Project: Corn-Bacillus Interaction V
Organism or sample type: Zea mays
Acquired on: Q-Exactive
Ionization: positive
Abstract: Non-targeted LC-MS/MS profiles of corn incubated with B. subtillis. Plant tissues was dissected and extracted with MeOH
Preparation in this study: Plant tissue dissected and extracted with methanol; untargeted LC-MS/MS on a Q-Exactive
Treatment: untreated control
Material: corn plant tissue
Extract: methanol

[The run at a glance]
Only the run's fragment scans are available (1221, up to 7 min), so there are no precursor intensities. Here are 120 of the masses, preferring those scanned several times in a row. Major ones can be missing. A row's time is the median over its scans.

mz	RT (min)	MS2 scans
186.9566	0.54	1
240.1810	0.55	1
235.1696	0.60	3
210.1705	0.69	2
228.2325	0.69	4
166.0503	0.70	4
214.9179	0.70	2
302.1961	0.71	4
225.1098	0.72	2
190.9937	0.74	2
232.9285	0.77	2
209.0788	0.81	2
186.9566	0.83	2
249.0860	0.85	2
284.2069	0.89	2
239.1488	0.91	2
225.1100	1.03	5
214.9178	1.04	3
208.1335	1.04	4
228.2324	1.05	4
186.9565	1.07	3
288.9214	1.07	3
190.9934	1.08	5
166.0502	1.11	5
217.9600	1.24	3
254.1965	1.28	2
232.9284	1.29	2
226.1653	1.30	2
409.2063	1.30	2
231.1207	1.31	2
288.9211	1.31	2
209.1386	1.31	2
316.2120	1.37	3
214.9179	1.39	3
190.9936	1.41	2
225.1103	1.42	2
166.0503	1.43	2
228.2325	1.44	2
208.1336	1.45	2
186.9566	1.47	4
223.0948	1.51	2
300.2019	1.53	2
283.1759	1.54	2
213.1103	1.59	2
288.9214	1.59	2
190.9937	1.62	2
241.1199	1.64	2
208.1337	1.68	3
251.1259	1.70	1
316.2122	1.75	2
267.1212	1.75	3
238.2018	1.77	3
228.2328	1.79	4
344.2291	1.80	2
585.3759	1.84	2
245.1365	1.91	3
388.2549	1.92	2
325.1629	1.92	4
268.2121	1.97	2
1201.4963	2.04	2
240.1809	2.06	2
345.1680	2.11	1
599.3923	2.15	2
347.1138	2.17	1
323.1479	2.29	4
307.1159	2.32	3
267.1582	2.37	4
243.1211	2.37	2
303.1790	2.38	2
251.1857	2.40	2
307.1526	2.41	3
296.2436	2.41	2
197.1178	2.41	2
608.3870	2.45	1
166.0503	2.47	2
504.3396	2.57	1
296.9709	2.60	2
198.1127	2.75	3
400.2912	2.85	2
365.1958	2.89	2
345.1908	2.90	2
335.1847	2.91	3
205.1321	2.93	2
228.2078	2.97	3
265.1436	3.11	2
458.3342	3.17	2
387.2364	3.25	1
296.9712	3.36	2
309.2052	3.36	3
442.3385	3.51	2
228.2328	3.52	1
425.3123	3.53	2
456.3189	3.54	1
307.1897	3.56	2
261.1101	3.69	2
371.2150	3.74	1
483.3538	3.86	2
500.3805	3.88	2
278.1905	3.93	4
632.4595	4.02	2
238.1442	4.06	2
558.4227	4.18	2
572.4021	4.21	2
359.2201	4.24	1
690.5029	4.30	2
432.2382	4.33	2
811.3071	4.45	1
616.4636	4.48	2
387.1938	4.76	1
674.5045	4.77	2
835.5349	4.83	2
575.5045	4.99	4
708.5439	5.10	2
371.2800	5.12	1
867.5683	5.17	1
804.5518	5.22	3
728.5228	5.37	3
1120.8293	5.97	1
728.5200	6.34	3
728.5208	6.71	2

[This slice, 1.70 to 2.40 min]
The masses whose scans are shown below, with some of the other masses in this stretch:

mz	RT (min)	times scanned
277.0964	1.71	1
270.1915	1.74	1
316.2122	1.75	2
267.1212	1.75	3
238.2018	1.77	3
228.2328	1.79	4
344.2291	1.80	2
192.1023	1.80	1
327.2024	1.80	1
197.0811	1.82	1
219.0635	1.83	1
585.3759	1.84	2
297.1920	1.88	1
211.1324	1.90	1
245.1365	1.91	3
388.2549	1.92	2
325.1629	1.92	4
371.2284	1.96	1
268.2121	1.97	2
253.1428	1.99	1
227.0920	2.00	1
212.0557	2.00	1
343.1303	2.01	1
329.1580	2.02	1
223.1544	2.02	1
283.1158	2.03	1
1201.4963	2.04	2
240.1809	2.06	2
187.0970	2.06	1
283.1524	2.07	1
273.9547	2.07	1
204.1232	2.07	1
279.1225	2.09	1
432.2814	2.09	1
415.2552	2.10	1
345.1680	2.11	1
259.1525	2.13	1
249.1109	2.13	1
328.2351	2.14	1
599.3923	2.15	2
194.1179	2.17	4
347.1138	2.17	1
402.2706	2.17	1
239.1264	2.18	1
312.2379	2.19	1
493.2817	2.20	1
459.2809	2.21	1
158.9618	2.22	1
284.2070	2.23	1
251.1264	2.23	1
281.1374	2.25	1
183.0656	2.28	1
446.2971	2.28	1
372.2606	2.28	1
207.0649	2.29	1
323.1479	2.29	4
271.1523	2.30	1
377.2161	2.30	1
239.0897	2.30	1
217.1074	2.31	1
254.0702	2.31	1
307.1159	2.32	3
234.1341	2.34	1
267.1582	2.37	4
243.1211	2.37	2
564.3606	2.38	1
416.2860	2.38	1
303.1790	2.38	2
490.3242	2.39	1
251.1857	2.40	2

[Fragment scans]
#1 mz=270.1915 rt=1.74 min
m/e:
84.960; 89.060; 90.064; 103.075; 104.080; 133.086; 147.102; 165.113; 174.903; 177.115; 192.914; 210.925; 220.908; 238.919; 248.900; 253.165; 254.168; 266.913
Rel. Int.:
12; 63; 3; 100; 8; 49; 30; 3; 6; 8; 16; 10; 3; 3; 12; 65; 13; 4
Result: Likely 2,5,8,11,14-Pentaoxahexadecan-16-ol, COCCOCCOCCOCCOCCO (C11H24O6, [M+NH4]+). (p = 0.79). Likely class: Organooxygen compounds.
Chance of each structure for C11H24O6 [M+NH4]+:
2,5,8,11,14-Pentaoxahexadecan-16-ol, COCCOCCOCCOCCOCCO: 0.79
other: 0.21
Peak formulas, by exact mass:
253.165 = C11H25O6+ loss of NH3
147.102 = C7H15O3+ from *CCOCCOCCOC
133.086 = C6H13O3+
103.075 = C5H11O2+ from *CCOCCOC
89.060 = C4H9O2+

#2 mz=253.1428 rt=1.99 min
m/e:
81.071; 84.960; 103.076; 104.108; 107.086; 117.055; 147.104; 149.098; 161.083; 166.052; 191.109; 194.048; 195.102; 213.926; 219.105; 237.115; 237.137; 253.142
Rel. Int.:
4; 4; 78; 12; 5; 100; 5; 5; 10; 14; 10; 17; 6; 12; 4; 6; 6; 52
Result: Tentative composition C14H21O4+. This spectrum alone may not be enough to confirm it. (p = 0.72).
Peak formulas, by exact mass:
253.142 = C14H21O4+ (precursor)
195.102 = C11H15O3+ loss of C3H6O
117.055 = C5H9O3+ loss of C9H12O
107.086 = C8H11+ loss of C6H10O4
103.076 = C5H11O2+ loss of C9H10O2
81.071 = C6H9+ loss of C8H12O4

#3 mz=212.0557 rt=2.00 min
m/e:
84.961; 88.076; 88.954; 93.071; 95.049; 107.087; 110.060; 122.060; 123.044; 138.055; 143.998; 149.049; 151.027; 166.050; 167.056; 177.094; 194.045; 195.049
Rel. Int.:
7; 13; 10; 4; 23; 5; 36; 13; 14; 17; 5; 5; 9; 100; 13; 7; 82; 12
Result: Tentatively DIMBOA, COc1ccc2c(c1)OC(O)C(=O)N2O (C9H9NO5, [M+H]+). (p = 0.68). Likely class: Benzoxazines.
Chance of each structure for C9H9NO5 [M+H]+:
DIMBOA, COc1ccc2c(c1)OC(O)C(=O)N2O: 0.68
N-hydroxy-N-(2-hydroxy-4-methoxyphenyl)-2-oxoacetamide, COc1ccc(N(O)C(=O)C=O)c(O)c1: 0.05
4-hydroxy-7-methoxy-4-oxido-1,4-benzoxazin-4-ium-2-ol, COc1ccc2c(c1)OC(O)=C[N+]2([O-])O: 0.04
other: 0.23
Peak formulas, by exact mass:
194.045 = C9H8NO4+ loss of H2O
166.050 = C8H8NO3+ loss of CH2O2
138.055 = C7H8NO2+ loss of C2H2O3
123.044 = C7H7O2+ loss of C2H3NO3
122.060 = C7H8NO+ loss of C2H2O4
110.060 = C6H8NO+ loss of C3H2O4
95.049 = C6H7O+ loss of C3H3NO4
93.071 = C7H9+ loss of C2HNO5

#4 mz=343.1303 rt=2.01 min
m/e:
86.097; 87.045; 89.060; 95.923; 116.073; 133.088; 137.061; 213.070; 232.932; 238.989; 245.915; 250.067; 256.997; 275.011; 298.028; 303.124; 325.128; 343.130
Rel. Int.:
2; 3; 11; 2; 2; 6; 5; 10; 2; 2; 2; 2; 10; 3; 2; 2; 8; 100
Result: By mass alone: 89.060 C4H9O2+, 87.045 C4H7O2+, 86.097 C5H12N+. Formula: undetermined. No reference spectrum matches.

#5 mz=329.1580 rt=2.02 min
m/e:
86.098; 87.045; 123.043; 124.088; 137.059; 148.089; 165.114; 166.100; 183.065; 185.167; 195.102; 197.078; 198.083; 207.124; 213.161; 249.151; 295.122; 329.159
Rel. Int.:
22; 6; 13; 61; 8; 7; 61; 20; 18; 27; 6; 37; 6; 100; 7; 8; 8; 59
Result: By mass alone: 87.045 C4H7O2+, 86.098 C5H12N+. Formula: undetermined. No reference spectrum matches.

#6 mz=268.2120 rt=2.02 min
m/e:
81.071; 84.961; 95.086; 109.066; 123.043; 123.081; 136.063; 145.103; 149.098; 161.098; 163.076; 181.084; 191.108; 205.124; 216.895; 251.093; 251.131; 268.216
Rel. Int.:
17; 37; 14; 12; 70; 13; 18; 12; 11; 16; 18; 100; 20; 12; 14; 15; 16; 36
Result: Tentative composition C12H30NO5+. This scan alone may not settle the call. Much of the strong signal is not assigned to this ion.

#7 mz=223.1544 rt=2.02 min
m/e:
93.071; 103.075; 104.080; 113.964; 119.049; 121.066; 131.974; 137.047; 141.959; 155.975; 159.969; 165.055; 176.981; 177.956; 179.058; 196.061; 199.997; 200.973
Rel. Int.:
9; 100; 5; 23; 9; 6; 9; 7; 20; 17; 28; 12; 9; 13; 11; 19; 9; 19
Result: [M+H]+ of C10H22O5; probably Tetraglyme, COCCOCCOCCOCCOC or a near isomer. Much of the strong signal is not assigned to this ion.

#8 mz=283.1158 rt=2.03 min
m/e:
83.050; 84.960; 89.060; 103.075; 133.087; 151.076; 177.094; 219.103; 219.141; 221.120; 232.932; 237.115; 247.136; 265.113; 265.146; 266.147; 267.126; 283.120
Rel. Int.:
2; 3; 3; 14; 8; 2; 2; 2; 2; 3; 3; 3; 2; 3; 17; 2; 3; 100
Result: By mass alone: 89.060 C4H9O2+, 83.050 C5H7O+. Formula: undetermined. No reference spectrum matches.

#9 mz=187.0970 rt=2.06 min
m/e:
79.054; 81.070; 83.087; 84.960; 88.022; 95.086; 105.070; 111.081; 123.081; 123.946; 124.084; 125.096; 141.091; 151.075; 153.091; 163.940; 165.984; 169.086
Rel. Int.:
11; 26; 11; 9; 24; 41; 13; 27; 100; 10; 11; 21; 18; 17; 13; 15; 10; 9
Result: C9H15O4+; most likely C9H14O4 as [M+H]+. No structure assigned. (p = 0.86).
Peak formulas, by exact mass:
169.086 = C9H13O3+ loss of H2O
151.075 = C9H11O2+ loss of 2 H2O
141.091 = C8H13O2+ loss of CH2O2
125.096 = C8H13O+ loss of CH2O3
123.081 = C8H11O+ loss of CH2O2 + H2O
111.081 = C7H11O+ loss of C2H4O3
105.070 = C8H9+
95.086 = C7H11+ loss of C2H4O4
83.087 = C6H11+ loss of C3H4O4
81.070 = C6H9+ loss of C3H6O4
79.054 = C6H7+ loss of C3H8O4

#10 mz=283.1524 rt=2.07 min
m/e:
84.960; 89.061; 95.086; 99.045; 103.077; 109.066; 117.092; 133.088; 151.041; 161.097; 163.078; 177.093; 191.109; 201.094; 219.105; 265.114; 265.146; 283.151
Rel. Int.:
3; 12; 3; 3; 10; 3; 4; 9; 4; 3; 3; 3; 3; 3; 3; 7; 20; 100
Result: By mass alone: 103.077 C5H11O2+, 99.045 C5H7O2+, 95.086 C7H11+, 89.061 C4H9O2+. Formula: undetermined. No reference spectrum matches.

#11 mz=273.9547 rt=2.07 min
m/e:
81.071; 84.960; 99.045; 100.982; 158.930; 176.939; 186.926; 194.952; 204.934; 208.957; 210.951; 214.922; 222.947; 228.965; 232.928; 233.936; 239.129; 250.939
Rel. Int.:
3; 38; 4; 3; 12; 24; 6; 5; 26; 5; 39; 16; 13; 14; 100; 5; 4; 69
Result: Likely inorganic or metal-containing ion. (p = 0.80)

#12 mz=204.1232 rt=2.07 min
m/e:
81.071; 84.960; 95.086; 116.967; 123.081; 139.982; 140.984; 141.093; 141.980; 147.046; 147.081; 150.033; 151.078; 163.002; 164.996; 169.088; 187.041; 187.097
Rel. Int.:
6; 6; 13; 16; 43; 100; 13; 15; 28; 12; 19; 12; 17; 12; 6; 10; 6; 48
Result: Comes out with scan 9, and together they fit one molecule, C9H14O4, as [M+H]+ there and [M+NH4]+ here. That would make the ion C9H18NO4+.

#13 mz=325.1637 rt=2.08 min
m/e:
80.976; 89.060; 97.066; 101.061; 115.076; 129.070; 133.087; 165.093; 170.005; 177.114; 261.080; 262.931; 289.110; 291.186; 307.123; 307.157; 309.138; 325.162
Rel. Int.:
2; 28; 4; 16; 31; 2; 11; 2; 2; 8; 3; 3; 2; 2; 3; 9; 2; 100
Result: Tentative composition C15H26NaO6+. (p = 0.65).
Peak formulas, by exact mass:
325.162 = C15H26NaO6+ (precursor)
133.087 = C6H13O3+ loss of C9H13NaO3
129.070 = C10H9+
115.076 = C6H11O2+
101.061 = C5H9O2+
97.066 = C6H9O+
89.060 = C4H9O2+

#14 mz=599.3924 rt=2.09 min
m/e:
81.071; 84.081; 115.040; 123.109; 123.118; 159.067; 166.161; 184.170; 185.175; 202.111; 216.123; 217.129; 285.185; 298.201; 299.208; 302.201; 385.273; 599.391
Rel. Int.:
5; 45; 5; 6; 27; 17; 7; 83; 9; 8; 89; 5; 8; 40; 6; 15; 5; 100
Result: Tentative composition C31H55N2O9+. (p = 0.67).
Peak formulas, by exact mass:
599.391 = C31H55N2O9+ (precursor)
385.273 = C20H37N2O5+
298.201 = C16H28NO4+
285.185 = C19H25O2+
216.123 = C10H18NO4+
184.170 = C11H22NO+
123.118 = C9H15+
115.040 = C5H7O3+
84.081 = C5H10N+
81.071 = C6H9+

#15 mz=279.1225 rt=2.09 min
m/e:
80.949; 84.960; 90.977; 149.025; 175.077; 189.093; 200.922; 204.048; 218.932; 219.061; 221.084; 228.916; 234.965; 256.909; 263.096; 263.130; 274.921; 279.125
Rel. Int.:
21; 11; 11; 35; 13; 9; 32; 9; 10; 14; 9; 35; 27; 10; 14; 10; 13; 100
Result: Tentative composition C15H19O5+. Much of the strong signal is not assigned to this ion.

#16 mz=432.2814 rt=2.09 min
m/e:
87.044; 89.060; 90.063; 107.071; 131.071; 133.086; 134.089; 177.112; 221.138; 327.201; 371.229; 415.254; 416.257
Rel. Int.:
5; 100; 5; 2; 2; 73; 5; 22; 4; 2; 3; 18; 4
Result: Likely Nonaethylene glycol, OCCOCCOCCOCCOCCOCCOCCOCCOCCO (C18H38O10, [M+NH4]+). (p = 0.88). Likely class: Organooxygen compounds.
Chance of each structure for C18H38O10 [M+NH4]+:
Nonaethylene glycol, OCCOCCOCCOCCOCCOCCOCCOCCOCCO: 0.88
other: 0.12
Peak formulas, by exact mass:
415.254 = C18H39O10+ loss of NH3
177.112 = C8H17O4+ from *CCOCCOCCOCCO
133.086 = C6H13O3+ from *CCOCCOCCO
89.060 = C4H9O2+ from *CCOCCO
87.044 = C4H7O2+

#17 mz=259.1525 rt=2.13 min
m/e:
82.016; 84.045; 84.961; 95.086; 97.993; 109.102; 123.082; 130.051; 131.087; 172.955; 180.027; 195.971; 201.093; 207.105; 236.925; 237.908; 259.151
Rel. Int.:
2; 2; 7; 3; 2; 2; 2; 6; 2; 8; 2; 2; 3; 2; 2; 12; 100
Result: By mass alone: 109.102 C8H13+, 95.086 C7H11+, 84.045 C4H6NO+. Formula: undetermined. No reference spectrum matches.

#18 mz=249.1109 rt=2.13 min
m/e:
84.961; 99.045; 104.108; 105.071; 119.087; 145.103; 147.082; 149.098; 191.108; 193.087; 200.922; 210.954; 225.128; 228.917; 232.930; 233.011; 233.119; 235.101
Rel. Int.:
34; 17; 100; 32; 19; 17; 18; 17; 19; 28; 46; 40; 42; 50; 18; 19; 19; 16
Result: By mass alone: 119.087 C9H11+, 105.071 C8H9+, 104.108 C5H14NO+, 99.045 C5H7O2+. Formula: undetermined. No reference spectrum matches.

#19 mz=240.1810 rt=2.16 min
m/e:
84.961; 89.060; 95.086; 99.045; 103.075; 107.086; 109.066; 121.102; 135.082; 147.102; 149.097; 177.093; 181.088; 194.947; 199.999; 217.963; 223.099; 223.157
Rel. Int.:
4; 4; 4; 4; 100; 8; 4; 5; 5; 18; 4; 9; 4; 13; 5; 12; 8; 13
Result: Appears at about the same time as scan 7, and together they fit one molecule, C10H22O5, as [M+H]+ there and [M+NH4]+ here. Best structure, with high confidence: Tetraglyme, COCCOCCOCCOCCOC (C10H22O5, [M+NH4]+). (p = 0.91). Likely class: Organooxygen compounds. This scan alone may not settle the call.
Chance of each structure for C10H22O5 [M+NH4]+:
Tetraglyme, COCCOCCOCCOCCOC: 0.91
other: 0.09
Peak formulas, by exact mass:
147.102 = C7H15O3+ from *CCOCCOCCOC
121.102 = C9H13+
107.086 = C8H11+
103.075 = C5H11O2+ from *CCOCCOC
99.045 = C5H7O2+
95.086 = C7H11+
89.060 = C4H9O2+ from *COCCOC

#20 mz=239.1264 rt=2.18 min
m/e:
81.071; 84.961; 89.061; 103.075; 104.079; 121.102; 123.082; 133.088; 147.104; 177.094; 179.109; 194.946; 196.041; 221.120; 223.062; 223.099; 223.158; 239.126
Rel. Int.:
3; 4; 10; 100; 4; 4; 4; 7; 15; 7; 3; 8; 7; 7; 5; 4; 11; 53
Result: Tentative composition C13H19O4+. This spectrum alone may not be enough to confirm it. (p = 0.72).
Peak formulas, by exact mass:
239.126 = C13H19O4+ (precursor)
103.075 = C5H11O2+ loss of C8H8O2
89.061 = C4H9O2+ loss of C9H10O2

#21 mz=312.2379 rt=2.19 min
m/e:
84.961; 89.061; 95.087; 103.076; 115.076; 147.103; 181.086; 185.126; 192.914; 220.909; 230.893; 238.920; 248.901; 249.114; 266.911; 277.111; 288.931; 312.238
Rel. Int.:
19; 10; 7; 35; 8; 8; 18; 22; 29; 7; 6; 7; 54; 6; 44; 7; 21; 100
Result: Tentative composition C14H34NO6+. Much of the strong signal is not assigned to this ion.

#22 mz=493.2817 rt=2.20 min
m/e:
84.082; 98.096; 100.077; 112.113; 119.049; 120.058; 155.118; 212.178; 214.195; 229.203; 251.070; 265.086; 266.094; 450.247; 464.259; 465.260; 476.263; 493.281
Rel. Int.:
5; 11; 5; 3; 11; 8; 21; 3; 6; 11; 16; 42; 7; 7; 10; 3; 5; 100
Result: Tentatively O=C1C2c3cc(ccc3OC2c2ccc(O)cc2)C2CC(O)=NCCCN1CCCCNCCCN2 or a related isomer (C28H36N4O4, [M+H]+). (p = 0.52). Likely class: 2-arylbenzofuran flavonoids.
Chance of each structure for C28H36N4O4 [M+H]+:
O=C1C2c3cc(ccc3OC2c2ccc(O)cc2)C2CC(O)=NCCCN1CCCCNCCCN2: 0.35
O=C1CC2NCCCNCCCCN(CCCN1)C(=O)C=Cc1ccc(O)c(c1)Oc1ccc2cc1: 0.12
O=C1CC2NCCCNCCCCN(CCCN1)C(=O)C1c3c(cccc32)OC1c1ccc(O)cc1: 0.11
O=C1CC2NCCCCNCCCN(CCCN1)C(=O)C1c3cc2ccc3OC1c1ccc(O)cc1: 0.06
other: 0.36
Peak formulas, by exact mass:
493.281 = C28H37N4O4+ (precursor)
464.259 = C27H34N3O4+ loss of CH3N
266.094 = C15H12N3O2+
265.086 = C17H13O3+
251.070 = C16H11O3+
229.203 = C11H25N4O+
155.118 = C8H15N2O+
119.049 = C8H7O+
112.113 = C7H14N+
100.077 = C5H10NO+
98.096 = C6H12N+
84.082 = C5H10N+

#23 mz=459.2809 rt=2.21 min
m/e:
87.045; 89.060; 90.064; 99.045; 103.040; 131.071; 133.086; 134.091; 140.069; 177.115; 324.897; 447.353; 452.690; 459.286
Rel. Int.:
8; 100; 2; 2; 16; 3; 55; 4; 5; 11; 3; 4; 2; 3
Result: Likely decaethylene glycol, OCCOCCOCCOCCOCCOCCOCCOCCOCCOCCO (C20H42O11, [M+H]+). (p = 0.90). Likely class: Organooxygen compounds.
Chance of each structure for C20H42O11 [M+H]+:
decaethylene glycol, OCCOCCOCCOCCOCCOCCOCCOCCOCCOCCO: 0.90
other: 0.10
Peak formulas, by exact mass:
133.086 = C6H13O3+ from *CCOCCOCCO
103.040 = C4H7O3+
89.060 = C4H9O2+ from *CCOCCO
87.045 = C4H7O2+

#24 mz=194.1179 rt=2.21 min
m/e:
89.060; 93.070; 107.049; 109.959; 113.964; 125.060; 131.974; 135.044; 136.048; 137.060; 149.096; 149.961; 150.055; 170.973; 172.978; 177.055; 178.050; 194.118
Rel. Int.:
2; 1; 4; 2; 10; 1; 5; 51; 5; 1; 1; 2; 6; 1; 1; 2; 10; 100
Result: C11H16NO2+; most likely C11H15NO2 as [M+H]+. No structure assigned. (p = 0.73).
Peak formulas, by exact mass:
194.118 = C11H16NO2+ (precursor)
150.055 = C8H8NO2+ loss of C3H8
135.044 = C8H7O2+ loss of C3H9N
107.049 = C7H7O+ loss of C4H9NO

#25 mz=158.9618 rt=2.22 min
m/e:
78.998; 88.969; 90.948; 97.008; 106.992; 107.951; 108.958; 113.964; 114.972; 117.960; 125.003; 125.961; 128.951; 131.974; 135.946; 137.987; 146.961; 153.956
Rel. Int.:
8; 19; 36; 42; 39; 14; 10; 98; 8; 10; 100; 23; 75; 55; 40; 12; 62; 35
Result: Likely salt cluster ion. (p = 0.80)

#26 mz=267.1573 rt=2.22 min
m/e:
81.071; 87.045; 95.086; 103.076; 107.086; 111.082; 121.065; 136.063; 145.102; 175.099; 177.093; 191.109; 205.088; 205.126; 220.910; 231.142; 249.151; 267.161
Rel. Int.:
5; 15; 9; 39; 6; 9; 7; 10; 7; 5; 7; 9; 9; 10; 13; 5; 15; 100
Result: Tentative composition C15H23O4+. This scan alone may not settle the call. (p = 0.75).
Peak formulas, by exact mass:
267.161 = C15H23O4+ (precursor)
145.102 = C11H13+ loss of C4H10O4
121.065 = C8H9O+ loss of C7H14O3
111.082 = C7H11O+ loss of C8H12O3
107.086 = C8H11+ loss of C7H12O4
103.076 = C5H11O2+ loss of C10H12O2
95.086 = C7H11+ loss of C8H12O4
87.045 = C4H7O2+ loss of C11H16O2
81.071 = C6H9+ loss of C9H14O4

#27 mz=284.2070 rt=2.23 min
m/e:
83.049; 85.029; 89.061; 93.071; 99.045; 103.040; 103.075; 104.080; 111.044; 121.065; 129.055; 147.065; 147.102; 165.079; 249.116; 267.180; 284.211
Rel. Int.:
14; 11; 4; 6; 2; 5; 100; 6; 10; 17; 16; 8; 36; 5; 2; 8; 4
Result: Likely 2,5,8,11,14,17-Hexaoxaoctadecane, COCCOCCOCCOCCOCCOC (C12H26O6, [M+NH4]+). (p = 0.75).
Chance of each structure for C12H26O6 [M+NH4]+:
2,5,8,11,14,17-Hexaoxaoctadecane, COCCOCCOCCOCCOCCOC: 0.75
other: 0.25
Peak formulas, by exact mass:
267.180 = C12H27O6+ loss of NH3
147.102 = C7H15O3+ from *CCOCCOCCOC
147.065 = C6H11O4+
129.055 = C6H9O3+
121.065 = C8H9O+
111.044 = C6H7O2+
103.075 = C5H11O2+ from *CCOCCOC
103.040 = C4H7O3+
93.071 = C7H9+
89.061 = C4H9O2+ from *COCCOC
85.029 = C4H5O2+
83.049 = C5H7O+

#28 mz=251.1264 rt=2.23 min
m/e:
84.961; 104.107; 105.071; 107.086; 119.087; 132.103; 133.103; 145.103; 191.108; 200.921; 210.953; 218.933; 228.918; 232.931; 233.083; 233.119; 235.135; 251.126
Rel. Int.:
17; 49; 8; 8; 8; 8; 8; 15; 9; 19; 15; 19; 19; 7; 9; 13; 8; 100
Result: Tentative composition C14H19O4+. This scan alone may not settle the call. Much of the strong signal is not assigned to this ion.

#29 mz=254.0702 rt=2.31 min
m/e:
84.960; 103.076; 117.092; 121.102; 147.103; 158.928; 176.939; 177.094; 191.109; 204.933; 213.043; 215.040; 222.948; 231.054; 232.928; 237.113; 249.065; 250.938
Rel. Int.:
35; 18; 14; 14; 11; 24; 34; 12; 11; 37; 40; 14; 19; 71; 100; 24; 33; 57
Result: By mass alone: 121.102 C9H13+, 117.092 C6H13O2+, 103.076 C5H11O2+. Formula: undetermined. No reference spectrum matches.

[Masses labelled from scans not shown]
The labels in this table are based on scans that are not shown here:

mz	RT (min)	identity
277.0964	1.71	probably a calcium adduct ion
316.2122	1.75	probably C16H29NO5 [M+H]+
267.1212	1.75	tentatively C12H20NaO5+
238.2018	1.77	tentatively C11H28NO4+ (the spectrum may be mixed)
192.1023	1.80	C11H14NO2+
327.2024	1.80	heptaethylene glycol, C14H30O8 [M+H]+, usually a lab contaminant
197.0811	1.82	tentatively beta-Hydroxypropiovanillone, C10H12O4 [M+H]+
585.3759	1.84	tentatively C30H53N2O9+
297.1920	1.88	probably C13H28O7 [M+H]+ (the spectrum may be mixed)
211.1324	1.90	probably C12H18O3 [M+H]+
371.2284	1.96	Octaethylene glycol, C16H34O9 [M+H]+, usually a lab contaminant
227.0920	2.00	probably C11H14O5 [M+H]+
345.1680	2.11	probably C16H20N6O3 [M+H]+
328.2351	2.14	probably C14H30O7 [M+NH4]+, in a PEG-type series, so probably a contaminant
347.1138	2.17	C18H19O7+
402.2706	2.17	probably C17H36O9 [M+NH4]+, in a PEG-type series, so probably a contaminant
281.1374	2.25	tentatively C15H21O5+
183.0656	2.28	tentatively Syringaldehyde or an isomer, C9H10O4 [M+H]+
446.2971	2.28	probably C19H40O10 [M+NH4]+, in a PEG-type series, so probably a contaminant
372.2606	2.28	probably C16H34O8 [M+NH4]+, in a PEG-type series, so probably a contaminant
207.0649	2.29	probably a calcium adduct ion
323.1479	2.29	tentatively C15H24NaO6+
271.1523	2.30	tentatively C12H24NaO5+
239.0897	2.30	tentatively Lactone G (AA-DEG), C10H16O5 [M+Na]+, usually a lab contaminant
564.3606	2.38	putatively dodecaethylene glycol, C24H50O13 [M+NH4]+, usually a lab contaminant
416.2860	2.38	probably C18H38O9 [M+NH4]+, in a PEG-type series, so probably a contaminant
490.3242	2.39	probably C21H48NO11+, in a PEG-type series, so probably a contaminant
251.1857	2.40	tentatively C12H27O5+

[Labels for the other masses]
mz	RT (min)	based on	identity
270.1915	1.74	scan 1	likely 2,5,8,11,14-Pentaoxahexadecan-16-ol, C11H24O6 [M+NH4]+, usually a lab contaminant
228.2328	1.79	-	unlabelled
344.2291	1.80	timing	probably [M+NH4]+ of the molecule that gives 327.2024 (heptaethylene glycol), usually a lab contaminant
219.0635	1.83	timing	probably [M+Na]+ of the molecule that gives 197.0811 (tentatively beta-Hydroxypropiovanillone)
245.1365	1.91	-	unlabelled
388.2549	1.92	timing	probably [M+NH4]+ of the molecule that gives 371.2284 (Octaethylene glycol), usually a lab contaminant
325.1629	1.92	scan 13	tentatively C15H26NaO6+
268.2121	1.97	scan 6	tentatively C12H30NO5+ (the spectrum may be mixed)
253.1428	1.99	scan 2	tentatively C14H21O4+
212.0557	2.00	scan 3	tentatively DIMBOA, C9H9NO5 [M+H]+
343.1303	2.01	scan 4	unlabelled
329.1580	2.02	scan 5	unlabelled
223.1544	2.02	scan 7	likely Tetraglyme or an isomer, C10H22O5 [M+H]+ (the spectrum may be mixed), usually a lab contaminant
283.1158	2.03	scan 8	unlabelled
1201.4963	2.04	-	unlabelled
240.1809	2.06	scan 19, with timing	probably [M+NH4]+ of the molecule that gives 223.1544 (likely Tetraglyme or an isomer), usually a lab contaminant
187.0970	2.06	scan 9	probably C9H14O4 [M+H]+
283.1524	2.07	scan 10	unlabelled
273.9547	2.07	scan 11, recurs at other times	probably an inorganic or metal-containing ion (perhaps background, or a peak's tail)
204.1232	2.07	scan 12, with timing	probably [M+NH4]+ of the molecule that gives 187.0970 (C9H14O4)
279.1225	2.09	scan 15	tentatively C15H19O5+ (the spectrum may be mixed)
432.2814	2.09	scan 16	likely Nonaethylene glycol, C18H38O10 [M+NH4]+, usually a lab contaminant
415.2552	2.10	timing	probably [M+H]+ of the molecule that gives 432.2814 (likely Nonaethylene glycol), usually a lab contaminant
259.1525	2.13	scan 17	unlabelled
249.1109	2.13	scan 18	unlabelled
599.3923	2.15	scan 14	tentatively C31H55N2O9+
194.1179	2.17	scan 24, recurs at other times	probably C11H15NO2 [M+H]+ (perhaps background, or a peak's tail)
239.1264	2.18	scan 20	tentatively C13H19O4+
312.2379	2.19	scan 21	tentatively C14H34NO6+ (the spectrum may be mixed)
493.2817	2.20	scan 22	tentatively O=C1C2c3cc(ccc3OC2c2ccc(O)cc2)C2CC(O)=NCCCN1CCCCNCCCN2 or an isomer, C28H36N4O4 [M+H]+
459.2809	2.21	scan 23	likely decaethylene glycol, C20H42O11 [M+H]+, usually a lab contaminant
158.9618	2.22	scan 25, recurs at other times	probably a salt cluster ion (perhaps background, or a peak's tail)
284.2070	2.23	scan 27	likely 2,5,8,11,14,17-Hexaoxaoctadecane, C12H26O6 [M+NH4]+, usually a lab contaminant
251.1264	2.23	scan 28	tentatively C14H19O4+ (the spectrum may be mixed)
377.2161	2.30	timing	probably [M+Na]+ of the molecule that gives 372.2606 (C16H34O8), in a PEG-type series, so probably a contaminant
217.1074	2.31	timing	probably [M+H]+ of the molecule that gives 239.0897 (tentatively Lactone G (AA-DEG)), usually a lab contaminant
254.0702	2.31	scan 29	unlabelled
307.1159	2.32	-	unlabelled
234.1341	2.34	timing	probably [M+NH4]+ of the molecule that gives 239.0897 (tentatively Lactone G (AA-DEG)), usually a lab contaminant
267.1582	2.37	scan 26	tentatively C15H23O4+
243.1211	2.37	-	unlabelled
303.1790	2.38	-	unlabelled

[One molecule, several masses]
- At 1.80 min, 2 masses probably come from one molecule, heptaethylene glycol (C14H30O8), usually a lab contaminant: 327.2024 [M+H]+ and 344.2291 [M+NH4]+.
- At 1.82 min, 2 masses probably come from one molecule, tentatively beta-Hydroxypropiovanillone (C10H12O4): 197.0811 [M+H]+ and 219.0635 [M+Na]+.
- At 1.96 min, 2 masses probably come from one molecule, Octaethylene glycol (C16H34O9), usually a lab contaminant: 371.2284 [M+H]+ and 388.2549 [M+NH4]+.
- At 2.02 min, 2 masses probably come from one molecule, likely Tetraglyme or an isomer (C10H22O5), usually a lab contaminant: 223.1544 [M+H]+ and 240.1809 [M+NH4]+.
- At 2.06 min, 2 masses probably come from one molecule, C9H14O4: 187.0970 [M+H]+ and 204.1232 [M+NH4]+.
- At 2.09 min, 2 masses probably come from one molecule, likely Nonaethylene glycol (C18H38O10), usually a lab contaminant: 432.2814 [M+NH4]+ and 415.2552 [M+H]+.
- At 2.28 min, 2 masses probably come from one molecule, C16H34O8, in a PEG-type series, so probably a contaminant: 372.2606 [M+NH4]+ and 377.2161 [M+Na]+.
- At 2.30 min, 3 masses probably come from one molecule, tentatively Lactone G (AA-DEG) (C10H16O5), usually a lab contaminant: 239.0897 [M+Na]+, 217.1074 [M+H]+ and 234.1341 [M+NH4]+.